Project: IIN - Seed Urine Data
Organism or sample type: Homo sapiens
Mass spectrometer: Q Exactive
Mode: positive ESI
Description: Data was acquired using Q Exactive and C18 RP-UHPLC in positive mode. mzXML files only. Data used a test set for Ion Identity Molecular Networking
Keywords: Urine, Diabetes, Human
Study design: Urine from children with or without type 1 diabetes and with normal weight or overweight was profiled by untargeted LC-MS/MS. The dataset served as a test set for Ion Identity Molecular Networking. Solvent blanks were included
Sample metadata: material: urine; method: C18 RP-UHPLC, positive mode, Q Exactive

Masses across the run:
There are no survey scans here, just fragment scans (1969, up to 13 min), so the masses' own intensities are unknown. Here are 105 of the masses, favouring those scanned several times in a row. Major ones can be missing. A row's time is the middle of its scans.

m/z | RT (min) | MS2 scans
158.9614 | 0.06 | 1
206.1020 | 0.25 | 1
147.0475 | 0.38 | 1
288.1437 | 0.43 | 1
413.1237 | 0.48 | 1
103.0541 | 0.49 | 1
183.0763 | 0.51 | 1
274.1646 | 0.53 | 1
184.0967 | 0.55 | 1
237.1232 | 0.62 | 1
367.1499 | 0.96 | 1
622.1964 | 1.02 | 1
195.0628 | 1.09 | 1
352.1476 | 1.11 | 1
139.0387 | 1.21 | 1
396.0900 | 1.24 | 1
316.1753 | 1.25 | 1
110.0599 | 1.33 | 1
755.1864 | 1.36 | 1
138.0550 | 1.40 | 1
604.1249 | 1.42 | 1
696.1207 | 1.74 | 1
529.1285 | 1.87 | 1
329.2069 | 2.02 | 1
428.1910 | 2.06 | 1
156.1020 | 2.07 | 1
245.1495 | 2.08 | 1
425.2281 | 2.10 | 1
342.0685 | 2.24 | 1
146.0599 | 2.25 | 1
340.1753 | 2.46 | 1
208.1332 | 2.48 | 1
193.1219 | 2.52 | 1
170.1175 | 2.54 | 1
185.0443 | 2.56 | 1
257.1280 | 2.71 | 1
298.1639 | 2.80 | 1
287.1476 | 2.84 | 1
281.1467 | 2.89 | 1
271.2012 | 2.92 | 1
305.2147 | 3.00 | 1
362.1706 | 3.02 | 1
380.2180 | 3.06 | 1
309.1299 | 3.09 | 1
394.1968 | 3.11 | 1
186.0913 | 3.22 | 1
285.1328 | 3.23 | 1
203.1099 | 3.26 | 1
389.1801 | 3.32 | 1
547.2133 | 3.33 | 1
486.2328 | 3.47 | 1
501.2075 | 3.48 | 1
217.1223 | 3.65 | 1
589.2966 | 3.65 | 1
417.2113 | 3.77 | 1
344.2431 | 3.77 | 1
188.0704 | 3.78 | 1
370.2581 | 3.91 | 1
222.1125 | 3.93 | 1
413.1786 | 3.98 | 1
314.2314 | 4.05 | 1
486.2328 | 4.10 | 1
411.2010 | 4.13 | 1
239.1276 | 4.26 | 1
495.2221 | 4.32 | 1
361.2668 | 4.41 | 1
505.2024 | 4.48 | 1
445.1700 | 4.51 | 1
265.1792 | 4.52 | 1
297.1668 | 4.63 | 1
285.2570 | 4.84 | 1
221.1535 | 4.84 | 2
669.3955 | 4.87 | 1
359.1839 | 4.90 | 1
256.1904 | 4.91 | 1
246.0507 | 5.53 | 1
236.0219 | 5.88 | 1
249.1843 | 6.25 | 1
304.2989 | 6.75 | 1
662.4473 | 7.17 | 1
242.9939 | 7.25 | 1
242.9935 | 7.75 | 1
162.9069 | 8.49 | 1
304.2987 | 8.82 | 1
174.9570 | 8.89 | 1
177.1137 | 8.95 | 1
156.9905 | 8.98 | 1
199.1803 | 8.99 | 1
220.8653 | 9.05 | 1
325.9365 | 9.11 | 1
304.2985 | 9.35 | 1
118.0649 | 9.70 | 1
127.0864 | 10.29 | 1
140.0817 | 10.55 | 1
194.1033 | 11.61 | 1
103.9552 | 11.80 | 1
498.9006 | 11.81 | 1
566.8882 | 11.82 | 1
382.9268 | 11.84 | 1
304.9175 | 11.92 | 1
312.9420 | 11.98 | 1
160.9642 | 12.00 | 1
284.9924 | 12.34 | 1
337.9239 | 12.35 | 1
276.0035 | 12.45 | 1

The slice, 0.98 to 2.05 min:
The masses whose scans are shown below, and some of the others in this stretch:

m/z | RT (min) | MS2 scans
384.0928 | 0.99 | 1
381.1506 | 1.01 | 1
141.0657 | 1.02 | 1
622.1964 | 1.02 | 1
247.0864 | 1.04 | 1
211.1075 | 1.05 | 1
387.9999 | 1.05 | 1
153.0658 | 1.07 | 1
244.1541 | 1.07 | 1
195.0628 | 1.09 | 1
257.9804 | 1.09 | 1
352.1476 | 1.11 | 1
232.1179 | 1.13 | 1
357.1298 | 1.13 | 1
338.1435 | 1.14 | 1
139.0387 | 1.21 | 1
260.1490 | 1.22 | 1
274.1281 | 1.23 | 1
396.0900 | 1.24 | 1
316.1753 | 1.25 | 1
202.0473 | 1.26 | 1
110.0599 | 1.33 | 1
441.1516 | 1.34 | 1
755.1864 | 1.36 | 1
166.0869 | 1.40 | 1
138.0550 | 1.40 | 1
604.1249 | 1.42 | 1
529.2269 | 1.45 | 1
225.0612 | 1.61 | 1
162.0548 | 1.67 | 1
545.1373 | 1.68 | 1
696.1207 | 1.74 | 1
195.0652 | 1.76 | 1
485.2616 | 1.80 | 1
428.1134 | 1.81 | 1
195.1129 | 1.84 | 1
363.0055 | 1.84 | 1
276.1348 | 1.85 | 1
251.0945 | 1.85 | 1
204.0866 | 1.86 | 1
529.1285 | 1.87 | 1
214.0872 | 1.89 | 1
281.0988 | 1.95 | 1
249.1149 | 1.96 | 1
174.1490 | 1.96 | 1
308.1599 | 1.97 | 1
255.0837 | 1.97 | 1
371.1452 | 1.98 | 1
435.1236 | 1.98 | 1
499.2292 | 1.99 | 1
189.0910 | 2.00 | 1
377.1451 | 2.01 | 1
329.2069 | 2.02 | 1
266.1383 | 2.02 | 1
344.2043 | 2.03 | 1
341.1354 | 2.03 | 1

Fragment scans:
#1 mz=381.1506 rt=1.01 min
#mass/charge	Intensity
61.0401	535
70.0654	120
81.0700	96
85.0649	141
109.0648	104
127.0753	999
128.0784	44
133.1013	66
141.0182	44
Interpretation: Small ions: 133.1013 C10H13+, 127.0753 C7H11O2+, 109.0648 C7H9O+, 85.0649 C5H9O+, 81.0700 C6H9+, 70.0654 C4H8N+. Tentative formulas, best first: C14H25N2O10+ 0.45.

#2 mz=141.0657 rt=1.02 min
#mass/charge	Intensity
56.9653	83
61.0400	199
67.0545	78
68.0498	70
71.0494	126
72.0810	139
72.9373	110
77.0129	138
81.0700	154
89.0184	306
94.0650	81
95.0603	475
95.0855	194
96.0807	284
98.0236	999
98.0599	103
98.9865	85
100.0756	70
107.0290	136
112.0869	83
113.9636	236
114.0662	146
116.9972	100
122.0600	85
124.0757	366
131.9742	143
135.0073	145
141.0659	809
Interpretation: C6H9N2O2+; most likely C6H8N2O2 as [M+H]+. No structure assigned.

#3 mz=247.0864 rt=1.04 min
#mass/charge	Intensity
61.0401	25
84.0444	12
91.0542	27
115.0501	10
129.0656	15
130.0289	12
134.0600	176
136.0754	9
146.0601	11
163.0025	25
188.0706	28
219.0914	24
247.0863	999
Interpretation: Best ion formula, uncertain: C16H11N2O+. Another ion of the same compound would help confirm this.

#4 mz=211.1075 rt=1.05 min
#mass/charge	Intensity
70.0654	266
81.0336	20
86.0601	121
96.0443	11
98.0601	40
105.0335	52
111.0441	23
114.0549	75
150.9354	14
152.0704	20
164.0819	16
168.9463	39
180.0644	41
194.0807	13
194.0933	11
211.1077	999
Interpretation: [M+H]+ of C10H14N2O3; a weak lead is Cyclic-Pro-hyp, O=C1C2CC(O)CN2C(=O)C2CCCN12 or something close to it. Estimated probability 0.57.
Assigned peaks: m/z 70.0654 C4H8N+; m/z 81.0336 C5H5O+; m/z 86.0601 C4H8NO+; m/z 96.0443 C5H6NO+; m/z 98.0601 C5H8NO+; m/z 105.0335 C7H5O+; m/z 111.0441 C6H7O2+; m/z 114.0549 C5H8NO2+ (loss of C5H7NO); m/z 152.0704 C8H10NO2+ (loss of C2H5NO); m/z 194.0807 C10H12NO3+ (loss of NH3); m/z 211.1077 precursor

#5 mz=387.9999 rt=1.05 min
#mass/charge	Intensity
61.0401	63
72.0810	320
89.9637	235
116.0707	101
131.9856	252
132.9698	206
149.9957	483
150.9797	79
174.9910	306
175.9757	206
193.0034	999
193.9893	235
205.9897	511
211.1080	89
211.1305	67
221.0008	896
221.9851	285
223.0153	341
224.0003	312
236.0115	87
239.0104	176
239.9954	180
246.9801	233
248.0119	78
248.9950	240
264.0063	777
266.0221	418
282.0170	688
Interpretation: Likely iron adduct ion: FeC18H10N3O4+. Estimated probability 0.78.

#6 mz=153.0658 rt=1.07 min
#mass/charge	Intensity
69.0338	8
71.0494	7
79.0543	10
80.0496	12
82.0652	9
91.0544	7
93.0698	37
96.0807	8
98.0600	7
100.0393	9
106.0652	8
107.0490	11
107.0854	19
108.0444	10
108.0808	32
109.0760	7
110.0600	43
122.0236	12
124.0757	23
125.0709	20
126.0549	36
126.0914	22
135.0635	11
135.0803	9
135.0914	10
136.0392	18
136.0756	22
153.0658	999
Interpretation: [M+H]+ of C7H8N2O2; best candidate, uncertain: N1-Methyl-2-pyridone-5-carboxamide, Cn1cc(C(N)=O)ccc1=O.

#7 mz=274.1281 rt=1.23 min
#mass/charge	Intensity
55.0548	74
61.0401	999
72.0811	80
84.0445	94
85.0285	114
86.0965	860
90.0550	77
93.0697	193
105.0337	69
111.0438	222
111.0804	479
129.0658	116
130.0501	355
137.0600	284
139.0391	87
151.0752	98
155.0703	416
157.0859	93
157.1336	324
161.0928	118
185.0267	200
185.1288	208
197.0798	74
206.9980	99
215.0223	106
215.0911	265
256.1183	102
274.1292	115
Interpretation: Best ion formula, uncertain: C12H20NO6+. Estimated probability 0.53.
Structure candidates for C12H16O6 [M+NH4]+, most likely first: CC(=O)OCC1C(OC(C)=O)CC2OC(=O)CC21: 10%; not listed: 90%
Assigned peaks: m/z 55.0548 C4H7+; m/z 72.0811 C4H10N+; m/z 84.0445 C4H6NO+; m/z 85.0285 C4H5O2+; m/z 86.0965 C5H12N+; m/z 90.0550 C3H8NO2+; m/z 93.0697 C7H9+; m/z 105.0337 C7H5O+; m/z 111.0438 C6H7O2+; m/z 111.0804 C7H11O+; m/z 130.0501 C5H8NO3+; m/z 137.0600 C8H9O2+; m/z 139.0391 C7H7O3+; m/z 151.0752 C9H11O2+; m/z 155.0703 C8H11O3+; m/z 157.0859 C8H13O3+; m/z 197.0798 C10H13O4+ (loss of C2H7NO2); m/z 215.0911 C10H15O5+ (loss of C2H5NO); m/z 256.1183 C12H18NO5+ (loss of H2O); m/z 274.1292 precursor

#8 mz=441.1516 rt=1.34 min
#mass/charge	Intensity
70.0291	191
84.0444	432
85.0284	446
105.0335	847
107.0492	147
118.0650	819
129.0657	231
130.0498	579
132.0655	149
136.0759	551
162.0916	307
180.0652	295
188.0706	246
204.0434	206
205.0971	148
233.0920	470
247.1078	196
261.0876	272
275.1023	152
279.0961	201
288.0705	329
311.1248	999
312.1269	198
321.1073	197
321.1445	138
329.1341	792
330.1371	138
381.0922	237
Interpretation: C19H25N2O10+; most likely C19H24N2O10 as [M+H]+. No structure assigned. Estimated probability 0.78.
Assigned peaks: m/z 70.0291 C3H4NO+; m/z 84.0444 C4H6NO+; m/z 85.0284 C4H5O2+; m/z 105.0335 C7H5O+; m/z 107.0492 C7H7O+; m/z 118.0650 C8H8N+; m/z 129.0657 C5H9N2O2+; m/z 130.0498 C5H8NO3+; m/z 132.0655 C5H10NO3+; m/z 136.0759 C8H10NO+; m/z 162.0916 C10H12NO+; m/z 180.0652 C9H10NO3+; m/z 188.0706 C11H10NO2+; m/z 205.0971 C11H13N2O2+; m/z 233.0920 C12H13N2O3+; m/z 247.1078 C13H15N2O3+; m/z 261.0876 C13H13N2O4+; m/z 275.1023 C14H15N2O4+; m/z 288.0705 C11H14NO8+; m/z 311.1248 C14H19N2O6+; m/z 321.1073 C15H17N2O6+; m/z 321.1445 C16H21N2O5+; m/z 329.1341 C14H21N2O7+; m/z 381.0922 C16H17N2O9+ (loss of C3H8O)

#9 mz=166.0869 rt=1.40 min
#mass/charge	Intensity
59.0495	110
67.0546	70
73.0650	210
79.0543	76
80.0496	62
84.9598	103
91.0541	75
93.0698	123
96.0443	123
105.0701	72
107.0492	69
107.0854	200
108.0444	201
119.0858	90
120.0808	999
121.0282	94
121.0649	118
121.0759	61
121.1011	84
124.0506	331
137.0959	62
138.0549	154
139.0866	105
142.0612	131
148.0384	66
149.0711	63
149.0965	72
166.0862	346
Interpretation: C9H12NO2+; most likely C9H11NO2 as [M+H]+. No structure assigned. Estimated probability 0.90.
Structure candidates for C9H11NO2 [M+H]+, most likely first: Phenylalanine, NC(Cc1ccccc1)C(=O)O: 21%; not listed: 79%
Assigned peaks: m/z 59.0495 C3H7O+; m/z 67.0546 C5H7+ (loss of C4H5NO2); m/z 73.0650 C4H9O+ (loss of C5H3NO); m/z 79.0543 C6H7+ (loss of C3H5NO2); m/z 80.0496 C5H6N+ (loss of C4H6O2); m/z 91.0541 C7H7+ (loss of C2H5NO2); m/z 93.0698 C7H9+ (loss of C2H3NO2); m/z 96.0443 C5H6NO+ (loss of C4H6O); m/z 105.0701 C8H9+ (loss of CH3NO2); m/z 107.0492 C7H7O+ (loss of C2H5NO); m/z 107.0854 C8H11+ (loss of CHNO2); m/z 108.0444 C6H6NO+ (loss of C3H6O); m/z 120.0808 C8H10N+ (loss of CH2O2); m/z 121.0282 C7H5O2+ (loss of C2H7N); m/z 121.0649 C8H9O+ (loss of CH3NO); m/z 138.0549 C7H8NO2+ (loss of C2H4); m/z 166.0862 precursor

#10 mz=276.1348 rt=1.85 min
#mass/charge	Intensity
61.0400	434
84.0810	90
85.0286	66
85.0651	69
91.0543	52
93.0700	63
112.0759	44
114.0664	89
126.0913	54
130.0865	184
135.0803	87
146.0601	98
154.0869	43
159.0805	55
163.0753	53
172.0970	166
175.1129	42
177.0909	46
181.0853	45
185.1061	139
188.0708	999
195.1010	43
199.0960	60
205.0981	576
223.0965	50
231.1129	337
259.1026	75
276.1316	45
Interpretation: [M+H]+ of C14H17N3O3; a weak lead is Alanyl-tryptophan, CC(N)C(=O)NC(Cc1c[nH]c2ccccc12)C(=O)O or something close to it. A better scan would help confirm this. Estimated probability 0.52.
Assigned peaks: m/z 84.0810 C5H10N+; m/z 85.0286 C4H5O2+; m/z 85.0651 C5H9O+; m/z 91.0543 C7H7+; m/z 93.0700 C7H9+; m/z 112.0759 C6H10NO+; m/z 114.0664 C4H8N3O+; m/z 126.0913 C7H12NO+; m/z 130.0865 C6H12NO2+; m/z 135.0803 C9H11O+; m/z 146.0601 C9H8NO+; m/z 154.0869 C8H12NO2+; m/z 159.0805 C11H11O+; m/z 163.0753 C10H11O2+; m/z 172.0970 C8H14NO3+; m/z 177.0909 C11H13O2+ (loss of C3H5N3O); m/z 181.0853 C10H13O3+ (loss of C4H5N3); m/z 188.0708 C11H10NO2+ (loss of C3H8N2O); m/z 195.1010 C11H15O3+ (loss of C3H3N3); m/z 205.0981 C11H13N2O2+ (loss of C3H5NO); m/z 231.1129 C13H15N2O2+ (loss of CH3NO); m/z 276.1316 precursor

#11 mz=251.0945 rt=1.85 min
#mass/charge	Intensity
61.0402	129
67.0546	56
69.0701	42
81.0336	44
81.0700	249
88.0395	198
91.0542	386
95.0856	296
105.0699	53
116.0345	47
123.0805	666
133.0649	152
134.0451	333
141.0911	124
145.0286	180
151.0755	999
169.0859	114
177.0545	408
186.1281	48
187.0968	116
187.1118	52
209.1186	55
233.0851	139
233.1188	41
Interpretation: Precursor loses H2O to 233.0851. Small ions: 141.0911 C8H13O2+, 123.0805 C8H11O+, 105.0699 C8H9+, 95.0856 C7H11+, 91.0542 C7H7+, 81.0700 C6H9+, 67.0546 C5H7+. Often a marker: 91.0542 (benzyl or tropylium); isomers are possible.

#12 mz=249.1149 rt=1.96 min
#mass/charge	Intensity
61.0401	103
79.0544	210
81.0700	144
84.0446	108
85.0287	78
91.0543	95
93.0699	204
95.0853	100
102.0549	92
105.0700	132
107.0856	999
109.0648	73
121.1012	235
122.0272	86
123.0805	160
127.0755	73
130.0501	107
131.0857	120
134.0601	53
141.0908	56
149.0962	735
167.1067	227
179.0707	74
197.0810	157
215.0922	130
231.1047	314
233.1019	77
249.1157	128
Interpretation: Precursor loses H2O to 231.1047. Small ions: 131.0857 C10H11+, 127.0755 C7H11O2+, 121.1012 C9H13+, 107.0856 C8H11+, 105.0700 C8H9+, 95.0853 C7H11+, 93.0699 C7H9+, 91.0543 C7H7+, 85.0287 C4H5O2+, 81.0700 C6H9+, 79.0544 C6H7+.

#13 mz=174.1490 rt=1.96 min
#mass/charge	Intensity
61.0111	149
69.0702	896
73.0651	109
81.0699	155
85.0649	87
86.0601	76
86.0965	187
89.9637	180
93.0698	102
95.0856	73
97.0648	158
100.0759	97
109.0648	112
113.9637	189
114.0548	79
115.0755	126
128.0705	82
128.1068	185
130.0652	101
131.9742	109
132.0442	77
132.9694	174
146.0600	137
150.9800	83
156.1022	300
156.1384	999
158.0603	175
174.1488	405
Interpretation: C9H20NO2+; most likely C9H19NO2 as [M+H]+. No structure assigned. Estimated probability 0.70.
Assigned peaks: m/z 69.0702 C5H9+; m/z 73.0651 C4H9O+; m/z 81.0699 C6H9+; m/z 85.0649 C5H9O+ (loss of C4H11NO); m/z 86.0601 C4H8NO+ (loss of C5H12O); m/z 86.0965 C5H12N+ (loss of C4H8O2); m/z 93.0698 C7H9+; m/z 95.0856 C7H11+; m/z 97.0648 C6H9O+; m/z 100.0759 C5H10NO+ (loss of C4H10O); m/z 115.0755 C6H11O2+ (loss of C3H9N); m/z 128.1068 C7H14NO+ (loss of C2H6O); m/z 156.1384 C9H18NO+ (loss of H2O); m/z 174.1488 precursor

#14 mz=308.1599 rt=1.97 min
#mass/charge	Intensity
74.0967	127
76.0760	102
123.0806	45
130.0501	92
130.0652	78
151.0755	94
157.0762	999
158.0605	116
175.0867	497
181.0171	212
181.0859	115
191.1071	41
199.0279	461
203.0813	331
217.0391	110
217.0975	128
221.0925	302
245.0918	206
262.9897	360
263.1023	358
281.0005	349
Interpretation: Precursor loses C2H7N to 263.1023, C3H9NO2 to 217.0975. Small ions: 157.0762 C10H9N2+, 130.0652 C9H8N+, 130.0501 C5H8NO3+, 76.0760 C3H10NO+, 74.0967 C4H12N+.

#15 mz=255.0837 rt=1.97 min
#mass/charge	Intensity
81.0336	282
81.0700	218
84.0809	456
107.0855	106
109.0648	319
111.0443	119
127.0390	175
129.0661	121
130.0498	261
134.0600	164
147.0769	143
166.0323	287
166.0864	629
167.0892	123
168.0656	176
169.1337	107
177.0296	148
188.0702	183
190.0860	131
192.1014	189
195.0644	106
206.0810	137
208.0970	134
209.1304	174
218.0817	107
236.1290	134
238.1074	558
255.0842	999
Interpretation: Small ions: 130.0498 C5H8NO3+, 129.0661 C5H9N2O2+, 127.0390 C6H7O3+, 111.0443 C6H7O2+, 109.0648 C7H9O+, 84.0809 C5H10N+, 81.0700 C6H9+, 81.0336 C5H5O+. Often a marker: 84.0809 (lysine or pipecolate immonium); isomers are possible.

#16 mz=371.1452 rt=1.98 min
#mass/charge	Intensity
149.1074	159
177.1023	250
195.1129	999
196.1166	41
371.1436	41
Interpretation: Precursor loses C6H8O6 to 195.1129. Small ions: 149.1074 C9H13N2+. Tentative formulas, best first: C16H23N2O8+ 0.34.

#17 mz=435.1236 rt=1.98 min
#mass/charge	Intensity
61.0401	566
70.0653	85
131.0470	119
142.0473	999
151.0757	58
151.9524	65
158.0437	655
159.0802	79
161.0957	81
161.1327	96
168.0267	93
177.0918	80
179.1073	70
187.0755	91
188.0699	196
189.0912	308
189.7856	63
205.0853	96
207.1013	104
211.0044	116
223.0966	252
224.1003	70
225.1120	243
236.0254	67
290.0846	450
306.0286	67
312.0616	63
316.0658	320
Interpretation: Likely N6-Threonylcarbamoyladenosine, CC(O)C(NC(=O)Nc1ncnc2c1ncn2C1OC(CO)C(O)C1O)C(=O)O (C15H20N6O8, [M+Na]+). Estimated probability 0.71.
Structure candidates for C15H20N6O8 [M+Na]+, most likely first: N6-Threonylcarbamoyladenosine, CC(O)C(NC(=O)Nc1ncnc2c1ncn2C1OC(CO)C(O)C1O)C(=O)O: 71%; not listed: 29%
Assigned peaks: m/z 70.0653 C4H8N+; m/z 131.0470 C7H8NaO+; m/z 142.0473 C4H9NNaO3+; m/z 151.0757 C9H11O2+; m/z 158.0437 C5H5N5Na+; m/z 159.0802 C11H11O+; m/z 161.0957 C11H13O+; m/z 168.0267 C5H7NNaO4+; m/z 177.0918 C11H13O2+; m/z 179.1073 C11H15O2+; m/z 188.0699 C11H10NO2+; m/z 316.0658 C11H11N5NaO5+

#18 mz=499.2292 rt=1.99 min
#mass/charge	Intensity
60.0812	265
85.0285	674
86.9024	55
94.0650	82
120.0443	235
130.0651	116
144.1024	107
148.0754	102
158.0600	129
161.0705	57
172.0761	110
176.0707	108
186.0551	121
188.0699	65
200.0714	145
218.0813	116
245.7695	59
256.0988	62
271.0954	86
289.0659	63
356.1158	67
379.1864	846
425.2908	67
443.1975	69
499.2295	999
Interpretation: C23H35N2O10+; most likely C23H34N2O10 as [M+H]+. No structure assigned. Estimated probability 0.81.
Structure candidates for C23H34N2O10 [M+H]+, most likely first: C[N+](C)(C)CC(CC(=O)[O-])OC(=O)CCC(=O)c1ccccc1NC1OC(CO)C(O)C(O)C1O (in silico): 15%; not listed: 85%
Assigned peaks: m/z 60.0812 C3H10N+; m/z 85.0285 C4H5O2+; m/z 94.0650 C6H8N+; m/z 120.0443 C7H6NO+; m/z 130.0651 C9H8N+; m/z 144.1024 C7H14NO2+; m/z 148.0754 C9H10NO+; m/z 158.0600 C10H8NO+; m/z 161.0705 C9H9N2O+; m/z 172.0761 C11H10NO+; m/z 176.0707 C10H10NO2+; m/z 186.0551 C11H8NO2+; m/z 188.0699 C11H10NO2+; m/z 200.0714 C12H10NO2+; m/z 218.0813 C12H12NO3+; m/z 271.0954 C16H15O4+; m/z 289.0659 C10H13N2O8+; m/z 379.1864 C19H27N2O6+; m/z 499.2295 precursor

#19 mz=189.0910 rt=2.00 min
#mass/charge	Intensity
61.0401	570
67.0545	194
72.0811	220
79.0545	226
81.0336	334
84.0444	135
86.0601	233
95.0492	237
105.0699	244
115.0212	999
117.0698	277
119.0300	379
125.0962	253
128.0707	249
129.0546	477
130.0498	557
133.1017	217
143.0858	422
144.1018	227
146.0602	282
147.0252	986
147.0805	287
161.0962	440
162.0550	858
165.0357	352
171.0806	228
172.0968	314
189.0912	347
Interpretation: The ion is C12H13O2+. A better scan would help confirm this. Much of the strong signal is not assigned to this ion.

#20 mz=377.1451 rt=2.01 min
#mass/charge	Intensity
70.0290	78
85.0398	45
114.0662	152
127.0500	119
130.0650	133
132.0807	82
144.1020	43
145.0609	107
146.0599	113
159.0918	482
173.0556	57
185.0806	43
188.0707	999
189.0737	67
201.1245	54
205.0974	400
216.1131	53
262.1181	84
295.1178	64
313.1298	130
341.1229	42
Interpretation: Likely NC(CC(=O)O)C(=O)NCC(=O)NC(Cc1c[nH]c2ccccc12)C(=O)O or a close isomer (C17H20N4O6, [M+H]+). Estimated probability 0.74.
Assigned peaks: m/z 70.0290 C3H4NO+; m/z 85.0398 C3H5N2O+; m/z 114.0662 C4H8N3O+; m/z 127.0500 C5H7N2O2+; m/z 130.0650 C9H8N+; m/z 132.0807 C9H10N+; m/z 144.1020 C7H14NO2+; m/z 145.0609 C5H9N2O3+; m/z 146.0599 C9H8NO+; m/z 159.0918 C10H11N2+; m/z 173.0556 C6H9N2O4+; m/z 185.0806 C9H13O4+; m/z 188.0707 C11H10NO2+; m/z 205.0974 C11H13N2O2+; m/z 216.1131 C12H14N3O+; m/z 262.1181 C13H16N3O3+; m/z 313.1298 C16H17N4O3+ (loss of CH2O2 + H2O); m/z 341.1229 C17H17N4O4+ (loss of 2 H2O)

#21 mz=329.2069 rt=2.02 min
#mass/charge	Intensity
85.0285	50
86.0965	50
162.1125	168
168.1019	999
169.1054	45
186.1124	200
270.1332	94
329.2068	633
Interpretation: C16H29N2O5+; most likely C16H28N2O5 as [M+H]+. No structure assigned. Estimated probability 0.82.
Structure candidates for C16H28N2O5 [M+H]+, most likely first: C[N+](C)(C)CC(CC(=O)[O-])OC(=O)CCC(=O)N1CCCCC1 (in silico): 18%; not listed: 82%
Assigned peaks: m/z 85.0285 C4H5O2+; m/z 86.0965 C5H12N+; m/z 162.1125 C7H16NO3+; m/z 168.1019 C9H14NO2+; m/z 186.1124 C9H16NO3+; m/z 270.1332 C13H20NO5+ (loss of C3H9N); m/z 329.2068 precursor

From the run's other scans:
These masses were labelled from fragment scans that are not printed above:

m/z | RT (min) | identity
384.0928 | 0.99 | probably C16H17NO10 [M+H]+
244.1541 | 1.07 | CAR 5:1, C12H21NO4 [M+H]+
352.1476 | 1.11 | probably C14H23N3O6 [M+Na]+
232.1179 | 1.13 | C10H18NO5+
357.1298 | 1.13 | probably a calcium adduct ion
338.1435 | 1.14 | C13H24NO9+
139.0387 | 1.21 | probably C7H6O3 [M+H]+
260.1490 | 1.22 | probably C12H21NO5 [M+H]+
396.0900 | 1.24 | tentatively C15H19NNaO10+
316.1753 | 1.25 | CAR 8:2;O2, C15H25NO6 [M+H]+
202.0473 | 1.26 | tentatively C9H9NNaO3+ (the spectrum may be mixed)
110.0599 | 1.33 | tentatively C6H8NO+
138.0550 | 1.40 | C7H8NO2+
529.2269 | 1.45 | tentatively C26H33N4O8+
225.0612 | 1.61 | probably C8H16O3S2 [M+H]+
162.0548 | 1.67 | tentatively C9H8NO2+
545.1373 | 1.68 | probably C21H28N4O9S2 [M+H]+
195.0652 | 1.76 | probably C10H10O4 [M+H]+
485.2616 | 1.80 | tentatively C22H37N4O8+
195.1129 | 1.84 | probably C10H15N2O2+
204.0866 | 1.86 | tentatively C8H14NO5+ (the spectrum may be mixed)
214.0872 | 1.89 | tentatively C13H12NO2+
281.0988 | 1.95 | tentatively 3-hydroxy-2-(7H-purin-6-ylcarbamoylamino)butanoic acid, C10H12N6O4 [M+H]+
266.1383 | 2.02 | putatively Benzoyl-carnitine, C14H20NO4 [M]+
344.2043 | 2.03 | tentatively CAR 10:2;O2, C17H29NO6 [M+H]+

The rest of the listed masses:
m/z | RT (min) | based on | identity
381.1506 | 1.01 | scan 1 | no label
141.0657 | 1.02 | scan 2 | probably C6H8N2O2 [M+H]+
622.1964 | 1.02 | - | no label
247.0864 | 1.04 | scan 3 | tentatively C16H11N2O+
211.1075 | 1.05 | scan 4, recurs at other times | tentatively Cyclic-Pro-hyp or an isomer, C10H14N2O3 [M+H]+ (perhaps background, or a peak's tail)
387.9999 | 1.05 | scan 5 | probably an iron adduct ion
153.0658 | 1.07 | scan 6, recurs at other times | tentatively N1-Methyl-2-pyridone-5-carboxamide, C7H8N2O2 [M+H]+ (perhaps background, or a peak's tail)
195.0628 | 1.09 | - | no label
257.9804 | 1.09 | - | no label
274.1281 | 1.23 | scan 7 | tentatively C12H20NO6+
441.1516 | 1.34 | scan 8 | probably C19H24N2O10 [M+H]+
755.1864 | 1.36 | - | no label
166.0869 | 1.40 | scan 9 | probably C9H11NO2 [M+H]+
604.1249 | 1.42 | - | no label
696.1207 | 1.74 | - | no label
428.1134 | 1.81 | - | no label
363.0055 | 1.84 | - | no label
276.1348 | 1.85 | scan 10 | tentatively Alanyl-tryptophan or an isomer, C14H17N3O3 [M+H]+
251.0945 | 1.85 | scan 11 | no label
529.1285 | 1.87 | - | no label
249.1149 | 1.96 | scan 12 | no label
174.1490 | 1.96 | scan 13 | probably C9H19NO2 [M+H]+
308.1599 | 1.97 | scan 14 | no label
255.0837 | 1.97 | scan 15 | no label
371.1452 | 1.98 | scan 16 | no label
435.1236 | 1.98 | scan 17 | likely N6-Threonylcarbamoyladenosine, C15H20N6O8 [M+Na]+
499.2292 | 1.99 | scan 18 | probably C23H34N2O10 [M+H]+
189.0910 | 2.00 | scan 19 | probably C12H13O2+ (the spectrum may be mixed)
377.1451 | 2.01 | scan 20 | likely NC(CC(=O)O)C(=O)NCC(=O)NC(Cc1c[nH]c2ccccc12)C(=O)O or an isomer, C17H20N4O6 [M+H]+
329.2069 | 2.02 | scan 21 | probably C16H28N2O5 [M+H]+
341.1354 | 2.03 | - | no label